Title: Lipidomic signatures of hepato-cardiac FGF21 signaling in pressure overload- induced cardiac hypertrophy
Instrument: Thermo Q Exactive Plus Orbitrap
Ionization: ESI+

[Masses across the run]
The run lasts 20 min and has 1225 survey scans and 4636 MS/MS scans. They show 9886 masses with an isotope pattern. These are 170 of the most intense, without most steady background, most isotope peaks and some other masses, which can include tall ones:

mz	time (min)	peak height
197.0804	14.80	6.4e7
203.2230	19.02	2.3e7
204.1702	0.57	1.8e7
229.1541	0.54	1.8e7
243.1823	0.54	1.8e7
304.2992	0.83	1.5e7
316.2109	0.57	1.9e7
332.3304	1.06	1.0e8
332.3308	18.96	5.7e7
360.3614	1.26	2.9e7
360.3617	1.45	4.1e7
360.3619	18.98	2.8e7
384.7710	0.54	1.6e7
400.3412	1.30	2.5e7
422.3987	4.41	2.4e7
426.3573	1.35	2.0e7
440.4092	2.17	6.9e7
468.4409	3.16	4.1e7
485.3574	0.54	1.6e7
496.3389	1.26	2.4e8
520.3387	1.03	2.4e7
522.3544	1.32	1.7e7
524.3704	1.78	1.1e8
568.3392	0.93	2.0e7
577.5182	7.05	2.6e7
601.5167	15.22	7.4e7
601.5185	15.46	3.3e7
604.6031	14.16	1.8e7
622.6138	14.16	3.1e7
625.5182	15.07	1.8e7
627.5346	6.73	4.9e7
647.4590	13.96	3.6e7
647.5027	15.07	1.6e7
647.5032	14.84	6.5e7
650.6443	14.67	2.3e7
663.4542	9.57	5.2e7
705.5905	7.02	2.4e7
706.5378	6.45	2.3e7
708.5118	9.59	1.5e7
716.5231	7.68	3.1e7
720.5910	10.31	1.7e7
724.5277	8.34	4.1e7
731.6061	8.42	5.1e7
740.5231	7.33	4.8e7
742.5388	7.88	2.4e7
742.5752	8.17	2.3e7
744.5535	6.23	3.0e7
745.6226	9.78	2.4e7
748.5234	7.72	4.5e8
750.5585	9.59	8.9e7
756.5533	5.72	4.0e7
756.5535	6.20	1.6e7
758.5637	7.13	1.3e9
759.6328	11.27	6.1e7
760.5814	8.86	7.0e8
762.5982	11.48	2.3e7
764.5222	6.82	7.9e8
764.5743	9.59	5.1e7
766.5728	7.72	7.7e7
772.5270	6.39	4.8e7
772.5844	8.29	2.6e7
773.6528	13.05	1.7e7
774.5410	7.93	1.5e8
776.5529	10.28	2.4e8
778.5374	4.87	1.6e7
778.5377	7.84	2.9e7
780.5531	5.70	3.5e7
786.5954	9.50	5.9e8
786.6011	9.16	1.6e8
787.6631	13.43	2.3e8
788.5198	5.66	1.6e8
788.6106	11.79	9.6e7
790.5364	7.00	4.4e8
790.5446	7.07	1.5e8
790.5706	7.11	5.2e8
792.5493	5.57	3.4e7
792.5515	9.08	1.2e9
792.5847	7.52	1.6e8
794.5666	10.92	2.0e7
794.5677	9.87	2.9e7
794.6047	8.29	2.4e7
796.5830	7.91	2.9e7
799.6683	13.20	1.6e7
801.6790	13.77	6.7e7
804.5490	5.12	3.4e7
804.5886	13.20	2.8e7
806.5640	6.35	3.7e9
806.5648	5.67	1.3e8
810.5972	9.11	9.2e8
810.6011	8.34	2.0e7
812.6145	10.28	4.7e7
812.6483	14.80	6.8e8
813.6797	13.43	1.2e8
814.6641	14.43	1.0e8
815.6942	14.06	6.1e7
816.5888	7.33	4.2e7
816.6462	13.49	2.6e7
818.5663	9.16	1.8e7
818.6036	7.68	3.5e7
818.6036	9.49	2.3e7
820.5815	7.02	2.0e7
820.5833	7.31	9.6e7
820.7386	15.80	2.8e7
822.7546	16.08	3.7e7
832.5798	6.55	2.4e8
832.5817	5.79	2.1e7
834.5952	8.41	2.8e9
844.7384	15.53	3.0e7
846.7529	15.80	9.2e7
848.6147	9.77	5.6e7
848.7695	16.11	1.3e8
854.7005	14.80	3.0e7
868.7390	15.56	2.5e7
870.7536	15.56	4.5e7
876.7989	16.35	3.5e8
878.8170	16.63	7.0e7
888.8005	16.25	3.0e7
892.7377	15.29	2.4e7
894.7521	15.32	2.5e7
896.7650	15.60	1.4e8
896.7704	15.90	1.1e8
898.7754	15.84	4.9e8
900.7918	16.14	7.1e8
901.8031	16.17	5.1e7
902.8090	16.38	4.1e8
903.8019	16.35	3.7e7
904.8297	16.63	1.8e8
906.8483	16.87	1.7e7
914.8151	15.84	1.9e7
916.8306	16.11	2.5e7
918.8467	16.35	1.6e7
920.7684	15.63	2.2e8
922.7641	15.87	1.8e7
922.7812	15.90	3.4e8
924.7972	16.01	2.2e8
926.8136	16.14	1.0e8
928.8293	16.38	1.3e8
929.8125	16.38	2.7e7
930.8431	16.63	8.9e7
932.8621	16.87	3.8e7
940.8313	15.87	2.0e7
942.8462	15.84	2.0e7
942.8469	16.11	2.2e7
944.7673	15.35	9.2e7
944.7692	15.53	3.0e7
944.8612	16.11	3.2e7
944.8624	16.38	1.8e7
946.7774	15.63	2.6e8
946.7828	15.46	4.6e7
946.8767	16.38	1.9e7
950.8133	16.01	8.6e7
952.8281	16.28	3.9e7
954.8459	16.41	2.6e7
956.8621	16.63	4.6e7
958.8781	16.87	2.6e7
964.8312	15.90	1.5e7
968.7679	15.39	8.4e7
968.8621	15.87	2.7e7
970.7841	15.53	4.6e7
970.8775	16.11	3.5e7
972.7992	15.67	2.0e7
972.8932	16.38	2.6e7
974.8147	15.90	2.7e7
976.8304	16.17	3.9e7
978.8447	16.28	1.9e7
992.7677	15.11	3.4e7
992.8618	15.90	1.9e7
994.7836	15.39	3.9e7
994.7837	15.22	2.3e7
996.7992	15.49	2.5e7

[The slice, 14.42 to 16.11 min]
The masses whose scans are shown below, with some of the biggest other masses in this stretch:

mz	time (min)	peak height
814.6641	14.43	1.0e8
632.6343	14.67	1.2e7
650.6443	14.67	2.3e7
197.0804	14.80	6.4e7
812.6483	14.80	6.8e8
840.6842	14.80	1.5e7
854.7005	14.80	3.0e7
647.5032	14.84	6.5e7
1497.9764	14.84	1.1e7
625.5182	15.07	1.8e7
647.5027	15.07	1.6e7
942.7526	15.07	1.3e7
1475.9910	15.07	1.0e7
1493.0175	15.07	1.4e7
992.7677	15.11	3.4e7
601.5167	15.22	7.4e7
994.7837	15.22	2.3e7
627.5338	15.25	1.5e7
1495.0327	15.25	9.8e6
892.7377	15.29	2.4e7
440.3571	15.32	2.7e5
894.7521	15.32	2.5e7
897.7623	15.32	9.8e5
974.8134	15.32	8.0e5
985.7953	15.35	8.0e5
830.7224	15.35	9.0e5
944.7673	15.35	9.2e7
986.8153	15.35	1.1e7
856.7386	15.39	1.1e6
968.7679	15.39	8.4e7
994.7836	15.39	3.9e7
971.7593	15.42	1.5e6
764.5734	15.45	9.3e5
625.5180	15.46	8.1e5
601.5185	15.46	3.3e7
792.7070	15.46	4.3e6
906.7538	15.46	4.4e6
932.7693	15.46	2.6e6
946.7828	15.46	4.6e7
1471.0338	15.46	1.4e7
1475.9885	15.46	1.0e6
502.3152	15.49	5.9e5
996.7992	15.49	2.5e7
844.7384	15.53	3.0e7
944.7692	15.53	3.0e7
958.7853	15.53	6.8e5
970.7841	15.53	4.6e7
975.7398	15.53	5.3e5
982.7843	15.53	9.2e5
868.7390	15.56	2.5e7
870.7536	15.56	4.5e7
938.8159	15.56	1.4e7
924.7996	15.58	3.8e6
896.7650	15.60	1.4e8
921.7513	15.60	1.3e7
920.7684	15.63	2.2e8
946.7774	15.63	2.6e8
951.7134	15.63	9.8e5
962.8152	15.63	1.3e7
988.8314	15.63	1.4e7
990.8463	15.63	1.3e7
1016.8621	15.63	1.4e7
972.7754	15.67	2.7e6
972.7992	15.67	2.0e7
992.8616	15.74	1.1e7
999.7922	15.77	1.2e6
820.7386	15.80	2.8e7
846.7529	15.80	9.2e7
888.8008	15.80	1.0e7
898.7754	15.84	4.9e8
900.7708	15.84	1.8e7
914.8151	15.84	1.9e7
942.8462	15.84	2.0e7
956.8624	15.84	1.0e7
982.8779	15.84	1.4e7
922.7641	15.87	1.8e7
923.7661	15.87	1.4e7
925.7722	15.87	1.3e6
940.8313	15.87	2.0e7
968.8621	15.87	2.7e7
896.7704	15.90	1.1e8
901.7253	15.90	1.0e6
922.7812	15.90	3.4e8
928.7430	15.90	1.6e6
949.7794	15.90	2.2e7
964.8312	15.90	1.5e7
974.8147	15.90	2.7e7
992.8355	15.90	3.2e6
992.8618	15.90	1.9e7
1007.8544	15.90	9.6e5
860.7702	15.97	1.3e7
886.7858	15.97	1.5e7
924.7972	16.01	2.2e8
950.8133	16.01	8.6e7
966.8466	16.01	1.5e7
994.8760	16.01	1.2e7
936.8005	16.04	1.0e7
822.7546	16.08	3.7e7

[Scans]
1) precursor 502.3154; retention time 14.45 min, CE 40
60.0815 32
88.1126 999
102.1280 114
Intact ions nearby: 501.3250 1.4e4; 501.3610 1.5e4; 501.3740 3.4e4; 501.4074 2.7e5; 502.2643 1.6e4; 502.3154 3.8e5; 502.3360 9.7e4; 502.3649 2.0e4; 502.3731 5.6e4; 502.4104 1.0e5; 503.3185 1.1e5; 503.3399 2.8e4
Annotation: Tentative composition C29H44NO6+. This spectrum alone may not be enough to confirm it. (p = 0.73)

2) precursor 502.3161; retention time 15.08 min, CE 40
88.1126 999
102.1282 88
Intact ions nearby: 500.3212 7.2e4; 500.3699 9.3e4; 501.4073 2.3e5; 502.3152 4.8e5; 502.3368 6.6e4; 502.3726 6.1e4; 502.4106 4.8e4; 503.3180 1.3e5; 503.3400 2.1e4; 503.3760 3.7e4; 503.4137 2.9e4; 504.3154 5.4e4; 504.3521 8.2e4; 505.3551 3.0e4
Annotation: Tentative composition C29H44NO6+. This spectrum alone may not be enough to confirm it. (p = 0.75)

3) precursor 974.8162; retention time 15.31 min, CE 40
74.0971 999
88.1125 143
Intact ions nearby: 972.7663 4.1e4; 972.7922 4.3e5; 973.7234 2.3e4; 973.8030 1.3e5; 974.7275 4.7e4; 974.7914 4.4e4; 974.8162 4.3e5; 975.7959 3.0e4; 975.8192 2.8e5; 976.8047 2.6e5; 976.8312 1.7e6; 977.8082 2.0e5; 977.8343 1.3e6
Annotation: Tentative composition C63H108NO6+. (p = 0.79)

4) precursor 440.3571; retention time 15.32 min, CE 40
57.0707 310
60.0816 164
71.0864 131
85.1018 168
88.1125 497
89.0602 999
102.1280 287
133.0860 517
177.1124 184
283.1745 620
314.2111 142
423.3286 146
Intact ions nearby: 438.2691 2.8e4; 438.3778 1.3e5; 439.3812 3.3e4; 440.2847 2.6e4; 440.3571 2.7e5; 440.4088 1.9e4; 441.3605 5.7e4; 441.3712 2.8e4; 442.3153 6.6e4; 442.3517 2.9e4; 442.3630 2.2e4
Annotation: Tentative composition C22H50NO7+. (p = 0.87).
Peaks:
m/z 57.0707 C4H9+
m/z 71.0864 C5H11+
m/z 85.1018 C6H13+
m/z 89.0602 C4H9O2+
m/z 133.0860 C6H13O3+
m/z 177.1124 C8H17O4+
m/z 283.1745 C12H27O7+

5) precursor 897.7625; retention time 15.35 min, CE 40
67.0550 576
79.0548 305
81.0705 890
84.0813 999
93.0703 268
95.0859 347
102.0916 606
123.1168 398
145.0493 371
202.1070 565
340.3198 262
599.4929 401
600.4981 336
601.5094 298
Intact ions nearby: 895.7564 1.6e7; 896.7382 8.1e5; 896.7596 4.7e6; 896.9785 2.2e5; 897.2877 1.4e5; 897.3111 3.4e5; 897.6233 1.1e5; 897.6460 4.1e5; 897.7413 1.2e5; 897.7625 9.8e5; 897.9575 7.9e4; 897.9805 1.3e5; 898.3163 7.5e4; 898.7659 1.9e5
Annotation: Ion formula C56H101N2O6+; adduct and structure open. Another ion of the same compound would help confirm this. (p = 0.95).
Peaks:
m/z 67.0550 C5H7+
m/z 79.0548 C6H7+
m/z 81.0705 C6H9+
m/z 84.0813 C5H10N+
m/z 93.0703 C7H9+
m/z 95.0859 C7H11+
m/z 102.0916 C5H12NO+
m/z 123.1168 C9H15+
m/z 145.0493 C6H9O4+
m/z 202.1070 C9H16NO4+
m/z 599.4929 C38H65NO4+•
m/z 600.4981 C38H66NO4+
m/z 601.5094 C38H67NO4+•

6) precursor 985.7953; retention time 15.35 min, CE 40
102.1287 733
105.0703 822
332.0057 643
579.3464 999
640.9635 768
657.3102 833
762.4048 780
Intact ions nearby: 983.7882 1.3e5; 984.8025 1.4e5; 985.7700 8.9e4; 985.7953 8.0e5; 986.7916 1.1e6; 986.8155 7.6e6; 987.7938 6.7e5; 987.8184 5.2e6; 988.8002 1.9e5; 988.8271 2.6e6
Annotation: Tentative composition C63H105N2O6+. Another ion of the same compound would help confirm this.

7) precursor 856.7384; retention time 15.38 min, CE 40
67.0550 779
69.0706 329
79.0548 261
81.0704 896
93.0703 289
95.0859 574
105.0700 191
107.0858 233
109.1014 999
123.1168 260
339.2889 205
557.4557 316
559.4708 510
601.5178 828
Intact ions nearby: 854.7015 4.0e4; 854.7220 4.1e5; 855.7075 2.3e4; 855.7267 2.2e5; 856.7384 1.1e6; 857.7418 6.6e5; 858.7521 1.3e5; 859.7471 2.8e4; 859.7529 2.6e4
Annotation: triacylglycerol; TG 51:5; C54H94O6; [M+NH4]+. Only the total of carbons and double bonds is known.
Peaks:
m/z 67.0550 C5H7+
m/z 69.0706 C5H9+
m/z 79.0548 C6H7+
m/z 81.0704 C6H9+
m/z 93.0703 C7H9+
m/z 95.0859 C7H11+
m/z 105.0700 C8H9+
m/z 107.0858 C8H11+
m/z 109.1014 C8H13+
m/z 123.1168 C9H15+
m/z 339.2889 C21H39O3+
m/z 557.4557 C36H61O4+
m/z 559.4708 C36H63O4+
m/z 601.5178 C39H69O4+

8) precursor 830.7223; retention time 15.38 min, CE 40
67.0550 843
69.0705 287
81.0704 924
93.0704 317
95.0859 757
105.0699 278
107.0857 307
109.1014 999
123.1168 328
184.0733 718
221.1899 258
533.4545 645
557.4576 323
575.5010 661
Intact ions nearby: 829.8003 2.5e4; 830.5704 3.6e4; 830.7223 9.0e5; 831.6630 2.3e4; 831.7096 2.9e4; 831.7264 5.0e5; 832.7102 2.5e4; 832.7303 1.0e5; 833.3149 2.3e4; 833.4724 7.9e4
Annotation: Level 4: C52H96NO6+.
Peaks:
m/z 67.0550 C5H7+
m/z 69.0705 C5H9+
m/z 81.0704 C6H9+
m/z 93.0704 C7H9+
m/z 95.0859 C7H11+
m/z 105.0699 C8H9+
m/z 107.0857 C8H11+
m/z 109.1014 C8H13+
m/z 123.1168 C9H15+
m/z 221.1899 C15H25O+
m/z 557.4576 C36H61O4+

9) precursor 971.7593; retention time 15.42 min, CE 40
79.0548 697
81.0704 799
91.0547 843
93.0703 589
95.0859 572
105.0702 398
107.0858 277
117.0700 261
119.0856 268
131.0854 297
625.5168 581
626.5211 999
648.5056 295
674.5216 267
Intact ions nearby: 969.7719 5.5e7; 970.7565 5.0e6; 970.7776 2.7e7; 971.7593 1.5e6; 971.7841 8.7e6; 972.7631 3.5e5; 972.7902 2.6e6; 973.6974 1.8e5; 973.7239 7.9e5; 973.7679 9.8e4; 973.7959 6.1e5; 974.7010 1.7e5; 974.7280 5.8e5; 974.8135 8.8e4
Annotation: By mass alone: 131.0854 C10H11+, 119.0856 C9H11+, 117.0700 C9H9+, 107.0858 C8H11+, 105.0702 C8H9+, 95.0859 C7H11+, 93.0703 C7H9+, 91.0547 C7H7+, 81.0704 C6H9+, 79.0548 C6H7+. The spectrum may be mixed.

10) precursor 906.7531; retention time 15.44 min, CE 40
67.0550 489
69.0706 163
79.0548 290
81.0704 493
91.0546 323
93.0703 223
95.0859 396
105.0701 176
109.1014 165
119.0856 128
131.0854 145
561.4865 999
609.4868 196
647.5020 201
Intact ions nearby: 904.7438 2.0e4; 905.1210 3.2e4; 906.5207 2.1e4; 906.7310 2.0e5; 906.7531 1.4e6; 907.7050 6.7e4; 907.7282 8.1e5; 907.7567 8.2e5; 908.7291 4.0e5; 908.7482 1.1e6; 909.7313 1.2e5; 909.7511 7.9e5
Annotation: Level 3: TG 55:8 | C58H96O6 | [M+NH4]+. Only the total of carbons and double bonds is known.
Peaks:
m/z 67.0550 C5H7+
m/z 69.0706 C5H9+
m/z 79.0548 C6H7+
m/z 81.0704 C6H9+
m/z 91.0546 C7H7+
m/z 93.0703 C7H9+
m/z 95.0859 C7H11+
m/z 105.0701 C8H9+
m/z 109.1014 C8H13+
m/z 119.0856 C9H11+
m/z 131.0854 C10H11+
m/z 561.4865 C36H65O4+
m/z 609.4868 C40H65O4+
m/z 647.5020 C43H67O4+

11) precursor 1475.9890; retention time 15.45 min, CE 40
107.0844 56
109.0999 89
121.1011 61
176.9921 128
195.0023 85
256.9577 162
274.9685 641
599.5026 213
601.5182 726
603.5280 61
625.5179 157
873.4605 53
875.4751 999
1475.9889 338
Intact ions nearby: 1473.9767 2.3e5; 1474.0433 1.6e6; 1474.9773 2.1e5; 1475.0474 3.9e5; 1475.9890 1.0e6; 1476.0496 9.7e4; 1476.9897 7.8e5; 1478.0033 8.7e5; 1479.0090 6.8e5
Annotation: Tentative composition C81H146NaO17P2+. A better scan would help confirm this. Some main peaks are unassigned, so the spectrum may be mixed.

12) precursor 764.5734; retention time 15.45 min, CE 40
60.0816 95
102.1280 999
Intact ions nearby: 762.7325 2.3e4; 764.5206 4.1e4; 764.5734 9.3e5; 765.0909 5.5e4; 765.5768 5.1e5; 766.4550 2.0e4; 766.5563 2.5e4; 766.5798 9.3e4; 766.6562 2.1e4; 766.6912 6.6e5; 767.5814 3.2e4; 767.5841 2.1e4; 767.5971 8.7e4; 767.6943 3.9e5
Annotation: By mass alone: 102.1280 C6H16N+, 60.0816 C3H10N+.

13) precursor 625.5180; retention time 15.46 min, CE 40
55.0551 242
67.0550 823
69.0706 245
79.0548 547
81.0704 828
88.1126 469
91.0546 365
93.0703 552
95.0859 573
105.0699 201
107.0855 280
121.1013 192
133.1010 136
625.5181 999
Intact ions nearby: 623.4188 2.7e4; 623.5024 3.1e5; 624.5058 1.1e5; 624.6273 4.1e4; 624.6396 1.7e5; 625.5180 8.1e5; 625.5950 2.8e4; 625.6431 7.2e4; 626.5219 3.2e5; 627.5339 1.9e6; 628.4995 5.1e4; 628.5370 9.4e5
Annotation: C41H69O4+; most likely C41H70O5 as [M+H-H2O]+. No structure assigned. A better scan would help confirm this. (p = 0.85).
Peaks:
m/z 55.0551 C4H7+
m/z 67.0550 C5H7+
m/z 69.0706 C5H9+
m/z 79.0548 C6H7+
m/z 81.0704 C6H9+
m/z 91.0546 C7H7+
m/z 93.0703 C7H9+
m/z 95.0859 C7H11+
m/z 105.0699 C8H9+
m/z 107.0855 C8H11+
m/z 121.1013 C9H13+
m/z 133.1010 C10H13+
m/z 625.5181 C41H69O4+ (precursor)

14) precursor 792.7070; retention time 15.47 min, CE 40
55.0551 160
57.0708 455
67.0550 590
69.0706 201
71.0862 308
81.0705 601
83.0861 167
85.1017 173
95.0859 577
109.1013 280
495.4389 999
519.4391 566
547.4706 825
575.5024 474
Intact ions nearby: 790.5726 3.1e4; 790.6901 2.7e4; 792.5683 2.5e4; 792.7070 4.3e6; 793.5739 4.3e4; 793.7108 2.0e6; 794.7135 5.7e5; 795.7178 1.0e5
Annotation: triacylglycerol; TG 46:2; C49H90O6; [M+NH4]+. Sum composition; the individual chains are not resolved.
Peaks:
m/z 55.0551 C4H7+
m/z 57.0708 C4H9+
m/z 67.0550 C5H7+
m/z 69.0706 C5H9+
m/z 71.0862 C5H11+
m/z 81.0705 C6H9+
m/z 83.0861 C6H11+
m/z 85.1017 C6H13+
m/z 95.0859 C7H11+
m/z 109.1013 C8H13+
m/z 519.4391 C33H59O4+
m/z 547.4706 C35H63O4+
m/z 575.5024 C37H67O4+

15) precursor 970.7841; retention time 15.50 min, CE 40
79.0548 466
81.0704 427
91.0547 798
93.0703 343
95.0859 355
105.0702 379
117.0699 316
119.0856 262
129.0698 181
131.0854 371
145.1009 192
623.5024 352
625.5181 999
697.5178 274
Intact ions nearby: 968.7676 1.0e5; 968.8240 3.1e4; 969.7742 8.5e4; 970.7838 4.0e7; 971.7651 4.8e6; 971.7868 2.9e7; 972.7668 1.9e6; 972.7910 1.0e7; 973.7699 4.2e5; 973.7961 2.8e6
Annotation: Lipid: TG 60:11 (C63H100O6, [M+NH4]+).
Peaks:
m/z 79.0548 C6H7+
m/z 81.0704 C6H9+
m/z 91.0547 C7H7+
m/z 93.0703 C7H9+
m/z 95.0859 C7H11+
m/z 105.0702 C8H9+
m/z 117.0699 C9H9+
m/z 119.0856 C9H11+
m/z 129.0698 C10H9+
m/z 131.0854 C10H11+
m/z 145.1009 C11H13+
m/z 623.5024 C41H67O4+
m/z 625.5181 C41H69O4+
m/z 697.5178 C47H69O4+

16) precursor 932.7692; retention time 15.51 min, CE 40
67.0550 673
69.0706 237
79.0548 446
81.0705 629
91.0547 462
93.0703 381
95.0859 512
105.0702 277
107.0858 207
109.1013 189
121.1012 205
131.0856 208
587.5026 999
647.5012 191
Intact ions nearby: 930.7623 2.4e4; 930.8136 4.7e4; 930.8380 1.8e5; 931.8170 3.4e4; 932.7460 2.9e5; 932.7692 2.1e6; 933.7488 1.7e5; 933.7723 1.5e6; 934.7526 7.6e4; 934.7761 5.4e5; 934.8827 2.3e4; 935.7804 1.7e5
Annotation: triacylglycerol; TG 57:9; C60H98O6; [M+NH4]+. Only the total of carbons and double bonds is known.
Peaks:
m/z 67.0550 C5H7+
m/z 69.0706 C5H9+
m/z 79.0548 C6H7+
m/z 81.0705 C6H9+
m/z 91.0547 C7H7+
m/z 93.0703 C7H9+
m/z 95.0859 C7H11+
m/z 105.0702 C8H9+
m/z 107.0858 C8H11+
m/z 109.1013 C8H13+
m/z 121.1012 C9H13+
m/z 131.0856 C10H11+
m/z 587.5026 C38H67O4+
m/z 647.5012 C43H67O4+

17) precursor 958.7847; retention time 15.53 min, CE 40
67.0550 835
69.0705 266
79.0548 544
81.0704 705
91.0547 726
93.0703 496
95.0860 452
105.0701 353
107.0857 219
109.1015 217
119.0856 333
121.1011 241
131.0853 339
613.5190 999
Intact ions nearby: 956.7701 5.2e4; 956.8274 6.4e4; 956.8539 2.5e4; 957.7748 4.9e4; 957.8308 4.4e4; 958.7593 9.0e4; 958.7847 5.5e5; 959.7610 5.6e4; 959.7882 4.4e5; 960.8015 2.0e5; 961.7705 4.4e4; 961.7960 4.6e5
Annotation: C62H104NO6+; most likely C62H100O6 as [M+NH4]+. No structure assigned. (p = 0.98).
Peaks:
m/z 67.0550 C5H7+
m/z 69.0705 C5H9+
m/z 79.0548 C6H7+
m/z 81.0704 C6H9+
m/z 91.0547 C7H7+
m/z 93.0703 C7H9+
m/z 95.0860 C7H11+
m/z 105.0701 C8H9+
m/z 107.0857 C8H11+
m/z 109.1015 C8H13+
m/z 119.0856 C9H11+
m/z 121.1011 C9H13+
m/z 131.0853 C10H11+
m/z 613.5190 C40H69O4+

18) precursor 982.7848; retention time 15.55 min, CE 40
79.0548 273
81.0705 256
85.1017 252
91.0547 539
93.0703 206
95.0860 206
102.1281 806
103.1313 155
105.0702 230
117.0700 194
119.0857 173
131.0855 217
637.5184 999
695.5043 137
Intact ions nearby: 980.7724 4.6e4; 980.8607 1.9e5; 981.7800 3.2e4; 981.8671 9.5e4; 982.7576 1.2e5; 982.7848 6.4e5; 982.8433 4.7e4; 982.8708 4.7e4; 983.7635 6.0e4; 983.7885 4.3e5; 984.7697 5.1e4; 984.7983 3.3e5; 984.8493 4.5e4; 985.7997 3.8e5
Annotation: Ion formula C64H104NO6+; adduct and structure open. (p = 0.99).
Peaks:
m/z 79.0548 C6H7+
m/z 81.0705 C6H9+
m/z 85.1017 C6H13+
m/z 91.0547 C7H7+
m/z 93.0703 C7H9+
m/z 95.0860 C7H11+
m/z 105.0702 C8H9+
m/z 117.0700 C9H9+
m/z 119.0857 C9H11+
m/z 131.0855 C10H11+
m/z 637.5184 C42H69O4+
m/z 695.5043 C47H67O4+

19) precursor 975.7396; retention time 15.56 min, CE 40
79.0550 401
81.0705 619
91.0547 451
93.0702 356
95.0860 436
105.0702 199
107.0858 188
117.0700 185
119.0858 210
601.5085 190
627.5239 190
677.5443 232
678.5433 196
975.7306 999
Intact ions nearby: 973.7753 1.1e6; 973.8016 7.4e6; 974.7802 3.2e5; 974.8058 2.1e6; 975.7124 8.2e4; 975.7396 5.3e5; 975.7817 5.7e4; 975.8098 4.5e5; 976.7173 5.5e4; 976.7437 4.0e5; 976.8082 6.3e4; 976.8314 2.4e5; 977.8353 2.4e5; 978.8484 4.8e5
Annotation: Appears at about the same time as scan 15, and together they fit one molecule, C63H100O6, as [M+NH4]+ there and [M+Na]+ here. Going by this scan only: By mass alone: 119.0858 C9H11+, 117.0700 C9H9+, 107.0858 C8H11+, 105.0702 C8H9+, 95.0860 C7H11+, 93.0702 C7H9+, 91.0547 C7H7+, 81.0705 C6H9+, 79.0550 C6H7+. The spectrum may be mixed.

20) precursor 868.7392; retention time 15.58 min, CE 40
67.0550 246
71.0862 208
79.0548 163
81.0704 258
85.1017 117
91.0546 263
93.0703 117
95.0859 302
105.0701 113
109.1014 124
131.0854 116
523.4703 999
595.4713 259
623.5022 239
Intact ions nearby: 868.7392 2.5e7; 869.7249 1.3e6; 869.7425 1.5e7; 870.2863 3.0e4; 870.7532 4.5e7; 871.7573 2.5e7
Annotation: Lipid: TG 52:6 (C55H94O6, [M+NH4]+). Sum composition; the individual chains are not resolved.
Peaks:
m/z 67.0550 C5H7+
m/z 71.0862 C5H11+
m/z 79.0548 C6H7+
m/z 81.0704 C6H9+
m/z 85.1017 C6H13+
m/z 91.0546 C7H7+
m/z 93.0703 C7H9+
m/z 95.0859 C7H11+
m/z 105.0701 C8H9+
m/z 109.1014 C8H13+
m/z 131.0854 C10H11+
m/z 523.4703 C33H63O4+
m/z 595.4713 C39H63O4+
m/z 623.5022 C41H67O4+

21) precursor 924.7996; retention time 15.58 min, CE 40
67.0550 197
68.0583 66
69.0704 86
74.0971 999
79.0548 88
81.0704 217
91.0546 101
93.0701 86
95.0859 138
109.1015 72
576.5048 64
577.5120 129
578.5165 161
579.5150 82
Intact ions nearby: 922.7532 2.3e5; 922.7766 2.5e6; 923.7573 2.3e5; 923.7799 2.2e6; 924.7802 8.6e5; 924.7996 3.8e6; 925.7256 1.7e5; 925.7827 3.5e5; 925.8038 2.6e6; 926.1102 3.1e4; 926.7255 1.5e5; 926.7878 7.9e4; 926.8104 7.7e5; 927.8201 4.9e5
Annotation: Ion formula C57H107NNaO6+; adduct and structure open. Another ion of the same compound would help confirm this. (p = 0.95).
Peaks:
m/z 67.0550 C5H7+
m/z 69.0704 C5H9+
m/z 74.0971 C4H12N+
m/z 79.0548 C6H7+
m/z 81.0704 C6H9+
m/z 91.0546 C7H7+
m/z 93.0701 C7H9+
m/z 95.0859 C7H11+
m/z 109.1015 C8H13+
m/z 579.5150 C38H68NaO2+

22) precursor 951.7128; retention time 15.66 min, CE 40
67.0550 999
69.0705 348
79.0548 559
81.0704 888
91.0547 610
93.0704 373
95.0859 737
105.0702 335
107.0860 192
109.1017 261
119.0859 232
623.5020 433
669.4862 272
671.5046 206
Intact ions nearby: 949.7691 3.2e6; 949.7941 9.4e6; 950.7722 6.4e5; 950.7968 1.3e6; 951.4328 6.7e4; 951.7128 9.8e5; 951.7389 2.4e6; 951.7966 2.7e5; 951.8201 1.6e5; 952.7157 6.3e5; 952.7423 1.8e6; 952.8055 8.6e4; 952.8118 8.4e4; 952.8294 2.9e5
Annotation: By mass alone: 119.0859 C9H11+, 109.1017 C8H13+, 107.0860 C8H11+, 105.0702 C8H9+, 95.0859 C7H11+, 93.0704 C7H9+, 91.0547 C7H7+, 81.0704 C6H9+, 79.0548 C6H7+, 69.0705 C5H9+, 67.0550 C5H7+. The spectrum may be mixed.

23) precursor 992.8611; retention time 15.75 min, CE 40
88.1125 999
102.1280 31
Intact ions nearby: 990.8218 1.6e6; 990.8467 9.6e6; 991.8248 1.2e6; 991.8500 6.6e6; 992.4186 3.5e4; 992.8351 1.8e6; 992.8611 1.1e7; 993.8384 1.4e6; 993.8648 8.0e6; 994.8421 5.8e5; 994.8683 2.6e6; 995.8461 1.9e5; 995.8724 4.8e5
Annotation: Tentative composition C64H114NO6+. A better scan would help confirm this. (p = 0.73)

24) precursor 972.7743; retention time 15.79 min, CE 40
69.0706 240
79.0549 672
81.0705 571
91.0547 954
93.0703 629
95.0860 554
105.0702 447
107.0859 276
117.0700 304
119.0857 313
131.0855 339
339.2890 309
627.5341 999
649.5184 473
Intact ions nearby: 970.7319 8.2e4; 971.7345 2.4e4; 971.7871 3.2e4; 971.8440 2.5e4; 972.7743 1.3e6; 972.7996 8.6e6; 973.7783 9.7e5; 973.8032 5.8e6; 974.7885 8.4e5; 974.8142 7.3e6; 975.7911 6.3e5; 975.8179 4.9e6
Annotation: By mass alone: 131.0855 C10H11+, 119.0857 C9H11+, 117.0700 C9H9+, 107.0859 C8H11+, 105.0702 C8H9+, 95.0860 C7H11+, 93.0703 C7H9+, 91.0547 C7H7+, 81.0705 C6H9+, 79.0549 C6H7+, 69.0706 C5H9+. The spectrum may be mixed.

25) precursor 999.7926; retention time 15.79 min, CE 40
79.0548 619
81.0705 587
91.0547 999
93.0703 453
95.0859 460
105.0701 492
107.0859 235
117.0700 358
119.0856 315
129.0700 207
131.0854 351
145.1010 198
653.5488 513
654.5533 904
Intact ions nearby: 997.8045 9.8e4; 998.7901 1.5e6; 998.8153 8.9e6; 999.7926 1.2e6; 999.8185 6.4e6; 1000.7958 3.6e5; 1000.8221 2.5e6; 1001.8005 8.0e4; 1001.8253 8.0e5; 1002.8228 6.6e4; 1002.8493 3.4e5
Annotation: By mass alone: 145.1010 C11H13+, 131.0854 C10H11+, 129.0700 C10H9+, 119.0856 C9H11+, 117.0700 C9H9+, 107.0859 C8H11+, 105.0701 C8H9+, 95.0859 C7H11+, 93.0703 C7H9+, 91.0547 C7H7+, 81.0705 C6H9+, 79.0548 C6H7+. The spectrum may be mixed.

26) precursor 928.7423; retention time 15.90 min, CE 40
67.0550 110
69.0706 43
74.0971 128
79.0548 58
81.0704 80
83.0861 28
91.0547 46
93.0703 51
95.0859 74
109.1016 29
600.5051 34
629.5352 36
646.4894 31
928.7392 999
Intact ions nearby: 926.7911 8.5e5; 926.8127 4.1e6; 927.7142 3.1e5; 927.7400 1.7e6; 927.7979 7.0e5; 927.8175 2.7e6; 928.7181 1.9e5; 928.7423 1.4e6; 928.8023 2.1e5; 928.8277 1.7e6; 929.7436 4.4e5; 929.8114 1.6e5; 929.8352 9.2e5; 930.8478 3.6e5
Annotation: Ion formula C59H100NaO6+; adduct and structure open. (p = 0.92) Likely class: Glycerolipids. The selected precursor is its M+1 isotope peak. The spectrum may be mixed.

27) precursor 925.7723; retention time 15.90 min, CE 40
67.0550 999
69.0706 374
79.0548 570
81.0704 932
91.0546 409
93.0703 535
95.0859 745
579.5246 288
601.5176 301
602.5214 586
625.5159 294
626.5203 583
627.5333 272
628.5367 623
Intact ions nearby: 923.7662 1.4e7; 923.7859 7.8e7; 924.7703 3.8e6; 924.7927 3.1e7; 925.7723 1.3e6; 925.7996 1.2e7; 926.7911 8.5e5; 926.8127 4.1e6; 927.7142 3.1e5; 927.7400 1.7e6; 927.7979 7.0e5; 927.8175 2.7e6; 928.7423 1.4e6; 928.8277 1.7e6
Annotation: By mass alone: 95.0859 C7H11+, 93.0703 C7H9+, 91.0546 C7H7+, 81.0704 C6H9+, 79.0548 C6H7+, 69.0706 C5H9+, 67.0550 C5H7+. The spectrum may be mixed.

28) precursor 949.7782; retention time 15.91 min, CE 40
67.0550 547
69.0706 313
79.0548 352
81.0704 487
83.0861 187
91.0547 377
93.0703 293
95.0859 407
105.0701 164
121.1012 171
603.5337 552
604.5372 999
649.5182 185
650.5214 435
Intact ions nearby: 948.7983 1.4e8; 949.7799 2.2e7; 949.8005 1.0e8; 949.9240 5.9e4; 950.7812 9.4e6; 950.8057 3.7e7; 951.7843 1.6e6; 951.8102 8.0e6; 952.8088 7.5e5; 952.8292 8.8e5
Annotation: By mass alone: 121.1012 C9H13+, 105.0701 C8H9+, 95.0859 C7H11+, 93.0703 C7H9+, 91.0547 C7H7+, 83.0861 C6H11+, 81.0704 C6H9+, 79.0548 C6H7+, 69.0706 C5H9+, 67.0550 C5H7+. The spectrum may be mixed.

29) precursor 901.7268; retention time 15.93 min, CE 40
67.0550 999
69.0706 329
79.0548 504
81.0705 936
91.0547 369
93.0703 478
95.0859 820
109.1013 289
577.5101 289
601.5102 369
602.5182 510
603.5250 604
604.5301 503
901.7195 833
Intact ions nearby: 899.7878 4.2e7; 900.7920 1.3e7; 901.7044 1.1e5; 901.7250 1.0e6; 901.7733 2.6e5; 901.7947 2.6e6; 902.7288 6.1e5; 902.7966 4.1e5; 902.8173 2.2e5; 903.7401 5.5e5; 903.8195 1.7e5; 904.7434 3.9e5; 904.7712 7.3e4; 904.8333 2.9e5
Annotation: By mass alone: 109.1013 C8H13+, 95.0859 C7H11+, 93.0703 C7H9+, 91.0547 C7H7+, 81.0705 C6H9+, 79.0548 C6H7+, 69.0706 C5H9+, 67.0550 C5H7+. The spectrum may be mixed.

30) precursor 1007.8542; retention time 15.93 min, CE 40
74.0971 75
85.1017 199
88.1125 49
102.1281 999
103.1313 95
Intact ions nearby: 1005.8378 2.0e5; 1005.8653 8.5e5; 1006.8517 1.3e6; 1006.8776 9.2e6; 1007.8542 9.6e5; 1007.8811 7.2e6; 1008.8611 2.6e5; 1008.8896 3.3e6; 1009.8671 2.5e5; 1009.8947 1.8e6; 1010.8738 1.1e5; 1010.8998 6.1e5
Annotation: By mass alone: 102.1281 C6H16N+, 85.1017 C6H13+, 74.0971 C4H12N+. The spectrum may be mixed.

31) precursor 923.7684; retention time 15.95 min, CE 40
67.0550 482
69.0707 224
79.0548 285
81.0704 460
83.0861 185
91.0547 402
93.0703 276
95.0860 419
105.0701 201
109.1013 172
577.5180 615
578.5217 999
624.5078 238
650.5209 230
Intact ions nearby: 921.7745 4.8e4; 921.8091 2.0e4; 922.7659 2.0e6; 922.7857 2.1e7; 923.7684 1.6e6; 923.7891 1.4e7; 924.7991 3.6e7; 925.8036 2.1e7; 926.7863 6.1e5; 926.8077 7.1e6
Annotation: Tentative composition C57H104NaO7+. This spectrum alone may not be enough to confirm it. (p = 0.64) The spectrum may be mixed.
Peaks:
m/z 67.0550 C5H7+
m/z 69.0707 C5H9+
m/z 79.0548 C6H7+
m/z 81.0704 C6H9+
m/z 83.0861 C6H11+
m/z 91.0547 C7H7+
m/z 93.0703 C7H9+
m/z 95.0860 C7H11+
m/z 105.0701 C8H9+
m/z 109.1013 C8H13+
m/z 624.5078 C39H69NaO4+•

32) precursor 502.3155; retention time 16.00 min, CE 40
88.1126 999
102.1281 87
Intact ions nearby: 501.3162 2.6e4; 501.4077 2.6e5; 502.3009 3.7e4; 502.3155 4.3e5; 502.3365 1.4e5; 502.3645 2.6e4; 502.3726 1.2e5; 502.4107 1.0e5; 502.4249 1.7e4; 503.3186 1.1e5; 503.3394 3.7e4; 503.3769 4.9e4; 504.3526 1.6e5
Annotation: By mass alone: 102.1281 C6H16N+, 88.1126 C5H14N+. Ranked ion formulas (unconfirmed): C29H44NO6+ 0.70. The spectrum may be mixed.

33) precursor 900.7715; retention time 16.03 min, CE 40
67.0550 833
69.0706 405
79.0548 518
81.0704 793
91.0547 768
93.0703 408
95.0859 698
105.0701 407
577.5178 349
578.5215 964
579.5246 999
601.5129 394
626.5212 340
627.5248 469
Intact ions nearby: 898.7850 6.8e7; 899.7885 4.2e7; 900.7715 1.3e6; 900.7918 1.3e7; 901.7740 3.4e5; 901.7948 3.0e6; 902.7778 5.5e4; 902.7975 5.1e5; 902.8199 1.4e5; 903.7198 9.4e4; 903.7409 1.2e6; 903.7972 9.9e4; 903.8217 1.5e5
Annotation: By mass alone: 105.0701 C8H9+, 95.0859 C7H11+, 93.0703 C7H9+, 91.0547 C7H7+, 81.0704 C6H9+, 79.0548 C6H7+, 69.0706 C5H9+, 67.0550 C5H7+. The spectrum may be mixed.

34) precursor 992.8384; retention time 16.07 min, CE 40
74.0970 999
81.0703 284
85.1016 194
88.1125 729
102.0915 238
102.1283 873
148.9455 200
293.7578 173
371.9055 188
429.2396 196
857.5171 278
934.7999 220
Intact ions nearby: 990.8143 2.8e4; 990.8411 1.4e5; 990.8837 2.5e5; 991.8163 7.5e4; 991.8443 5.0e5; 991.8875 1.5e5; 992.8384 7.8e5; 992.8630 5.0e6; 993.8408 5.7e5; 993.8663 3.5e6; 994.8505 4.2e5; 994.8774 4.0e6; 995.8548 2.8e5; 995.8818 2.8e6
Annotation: By mass alone: 102.1283 C6H16N+, 88.1125 C5H14N+, 85.1016 C6H13+, 81.0703 C6H9+, 74.0970 C4H12N+. The spectrum may be mixed.

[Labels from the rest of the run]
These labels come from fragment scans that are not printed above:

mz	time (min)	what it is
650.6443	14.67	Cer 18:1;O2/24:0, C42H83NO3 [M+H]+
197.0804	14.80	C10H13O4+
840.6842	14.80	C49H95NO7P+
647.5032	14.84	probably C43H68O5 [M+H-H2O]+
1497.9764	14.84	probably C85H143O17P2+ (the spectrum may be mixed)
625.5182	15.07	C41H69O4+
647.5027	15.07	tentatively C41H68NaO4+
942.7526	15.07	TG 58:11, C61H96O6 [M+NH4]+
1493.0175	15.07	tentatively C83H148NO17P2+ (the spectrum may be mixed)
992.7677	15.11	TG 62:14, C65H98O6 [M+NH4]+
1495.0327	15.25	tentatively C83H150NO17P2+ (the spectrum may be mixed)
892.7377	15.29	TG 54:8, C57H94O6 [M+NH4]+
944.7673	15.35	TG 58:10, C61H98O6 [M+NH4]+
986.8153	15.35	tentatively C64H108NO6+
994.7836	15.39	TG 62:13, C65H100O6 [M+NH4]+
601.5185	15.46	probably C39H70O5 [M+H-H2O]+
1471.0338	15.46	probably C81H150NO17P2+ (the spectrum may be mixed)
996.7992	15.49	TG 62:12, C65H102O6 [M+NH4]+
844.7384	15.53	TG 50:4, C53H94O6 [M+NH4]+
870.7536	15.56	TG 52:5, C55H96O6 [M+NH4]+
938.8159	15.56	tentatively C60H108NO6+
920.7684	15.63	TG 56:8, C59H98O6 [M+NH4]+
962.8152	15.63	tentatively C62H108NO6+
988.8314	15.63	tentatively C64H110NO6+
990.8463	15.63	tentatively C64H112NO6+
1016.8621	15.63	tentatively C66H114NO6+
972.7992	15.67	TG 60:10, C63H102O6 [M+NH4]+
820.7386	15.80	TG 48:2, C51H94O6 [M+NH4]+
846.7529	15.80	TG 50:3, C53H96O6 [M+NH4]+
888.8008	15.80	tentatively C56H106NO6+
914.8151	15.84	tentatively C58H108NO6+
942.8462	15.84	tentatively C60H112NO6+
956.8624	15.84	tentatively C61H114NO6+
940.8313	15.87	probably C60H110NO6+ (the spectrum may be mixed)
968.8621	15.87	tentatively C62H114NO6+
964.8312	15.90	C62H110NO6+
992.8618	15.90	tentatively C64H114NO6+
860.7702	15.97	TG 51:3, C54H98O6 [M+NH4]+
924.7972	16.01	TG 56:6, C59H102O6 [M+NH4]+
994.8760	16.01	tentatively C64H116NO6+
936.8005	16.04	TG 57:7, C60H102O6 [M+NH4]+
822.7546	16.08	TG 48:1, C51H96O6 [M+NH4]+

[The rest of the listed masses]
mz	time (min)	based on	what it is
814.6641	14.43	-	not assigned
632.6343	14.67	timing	probably [M+H-H2O]+ of the molecule that gives 650.6443 (Cer 18:1;O2/24:0)
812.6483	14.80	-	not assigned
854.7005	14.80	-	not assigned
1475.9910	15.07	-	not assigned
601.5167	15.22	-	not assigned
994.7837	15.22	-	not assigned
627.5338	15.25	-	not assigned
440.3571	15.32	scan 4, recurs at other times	tentatively C22H50NO7+ (perhaps background, or a peak's tail)
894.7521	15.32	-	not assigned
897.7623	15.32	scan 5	probably C56H101N2O6+
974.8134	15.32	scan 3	tentatively C63H108NO6+
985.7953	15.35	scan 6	tentatively C63H105N2O6+
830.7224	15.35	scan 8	C52H96NO6+
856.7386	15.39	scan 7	TG 51:5, C54H94O6 [M+NH4]+
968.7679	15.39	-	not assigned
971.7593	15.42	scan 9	not assigned
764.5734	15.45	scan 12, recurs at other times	not assigned (perhaps background, or a peak's tail)
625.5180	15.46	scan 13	probably C41H70O5 [M+H-H2O]+
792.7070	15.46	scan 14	TG 46:2, C49H90O6 [M+NH4]+
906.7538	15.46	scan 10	TG 55:8, C58H96O6 [M+NH4]+
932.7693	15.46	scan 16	TG 57:9, C60H98O6 [M+NH4]+
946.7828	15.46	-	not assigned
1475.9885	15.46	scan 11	tentatively C81H146NaO17P2+ (the spectrum may be mixed)
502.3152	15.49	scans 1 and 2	tentatively C29H44NO6+
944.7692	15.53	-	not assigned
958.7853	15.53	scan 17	probably C62H100O6 [M+NH4]+
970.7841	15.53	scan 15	TG 60:11, C63H100O6 [M+NH4]+
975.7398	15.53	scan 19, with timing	probably [M+Na]+ of the molecule that gives 970.7841 (TG 60:11)
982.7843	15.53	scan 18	C64H104NO6+
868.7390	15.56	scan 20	TG 52:6, C55H94O6 [M+NH4]+
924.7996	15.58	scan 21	probably C57H107NNaO6+
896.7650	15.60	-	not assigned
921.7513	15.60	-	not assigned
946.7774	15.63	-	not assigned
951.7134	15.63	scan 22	not assigned
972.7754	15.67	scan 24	not assigned
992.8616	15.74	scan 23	tentatively C64H114NO6+
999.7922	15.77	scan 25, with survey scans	probably an isotope peak of 998.7888
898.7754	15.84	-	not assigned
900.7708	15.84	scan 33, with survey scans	probably an isotope peak of 898.7754
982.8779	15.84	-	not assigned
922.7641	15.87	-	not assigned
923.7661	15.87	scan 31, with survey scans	probably an isotope peak of 922.7641, and not the ion that its scan alone suggests
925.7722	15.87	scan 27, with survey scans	probably an isotope peak of 922.7641
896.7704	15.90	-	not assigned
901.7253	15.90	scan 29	not assigned
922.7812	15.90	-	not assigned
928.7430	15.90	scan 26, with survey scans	probably an isotope peak of 927.7398
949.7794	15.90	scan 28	not assigned
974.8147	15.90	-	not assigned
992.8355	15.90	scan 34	not assigned
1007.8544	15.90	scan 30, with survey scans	probably an isotope peak of 1006.8510
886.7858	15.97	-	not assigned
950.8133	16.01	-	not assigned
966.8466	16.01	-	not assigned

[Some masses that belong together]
- At 14.67 min, 2 masses probably come from one molecule, Cer 18:1;O2/24:0 (C42H83NO3): 650.6443 [M+H]+ and 632.6343 [M+H-H2O]+.
- At 15.53 min, 2 masses probably come from one molecule, TG 60:11 (C63H100O6): 970.7841 [M+NH4]+ and 975.7398 [M+Na]+.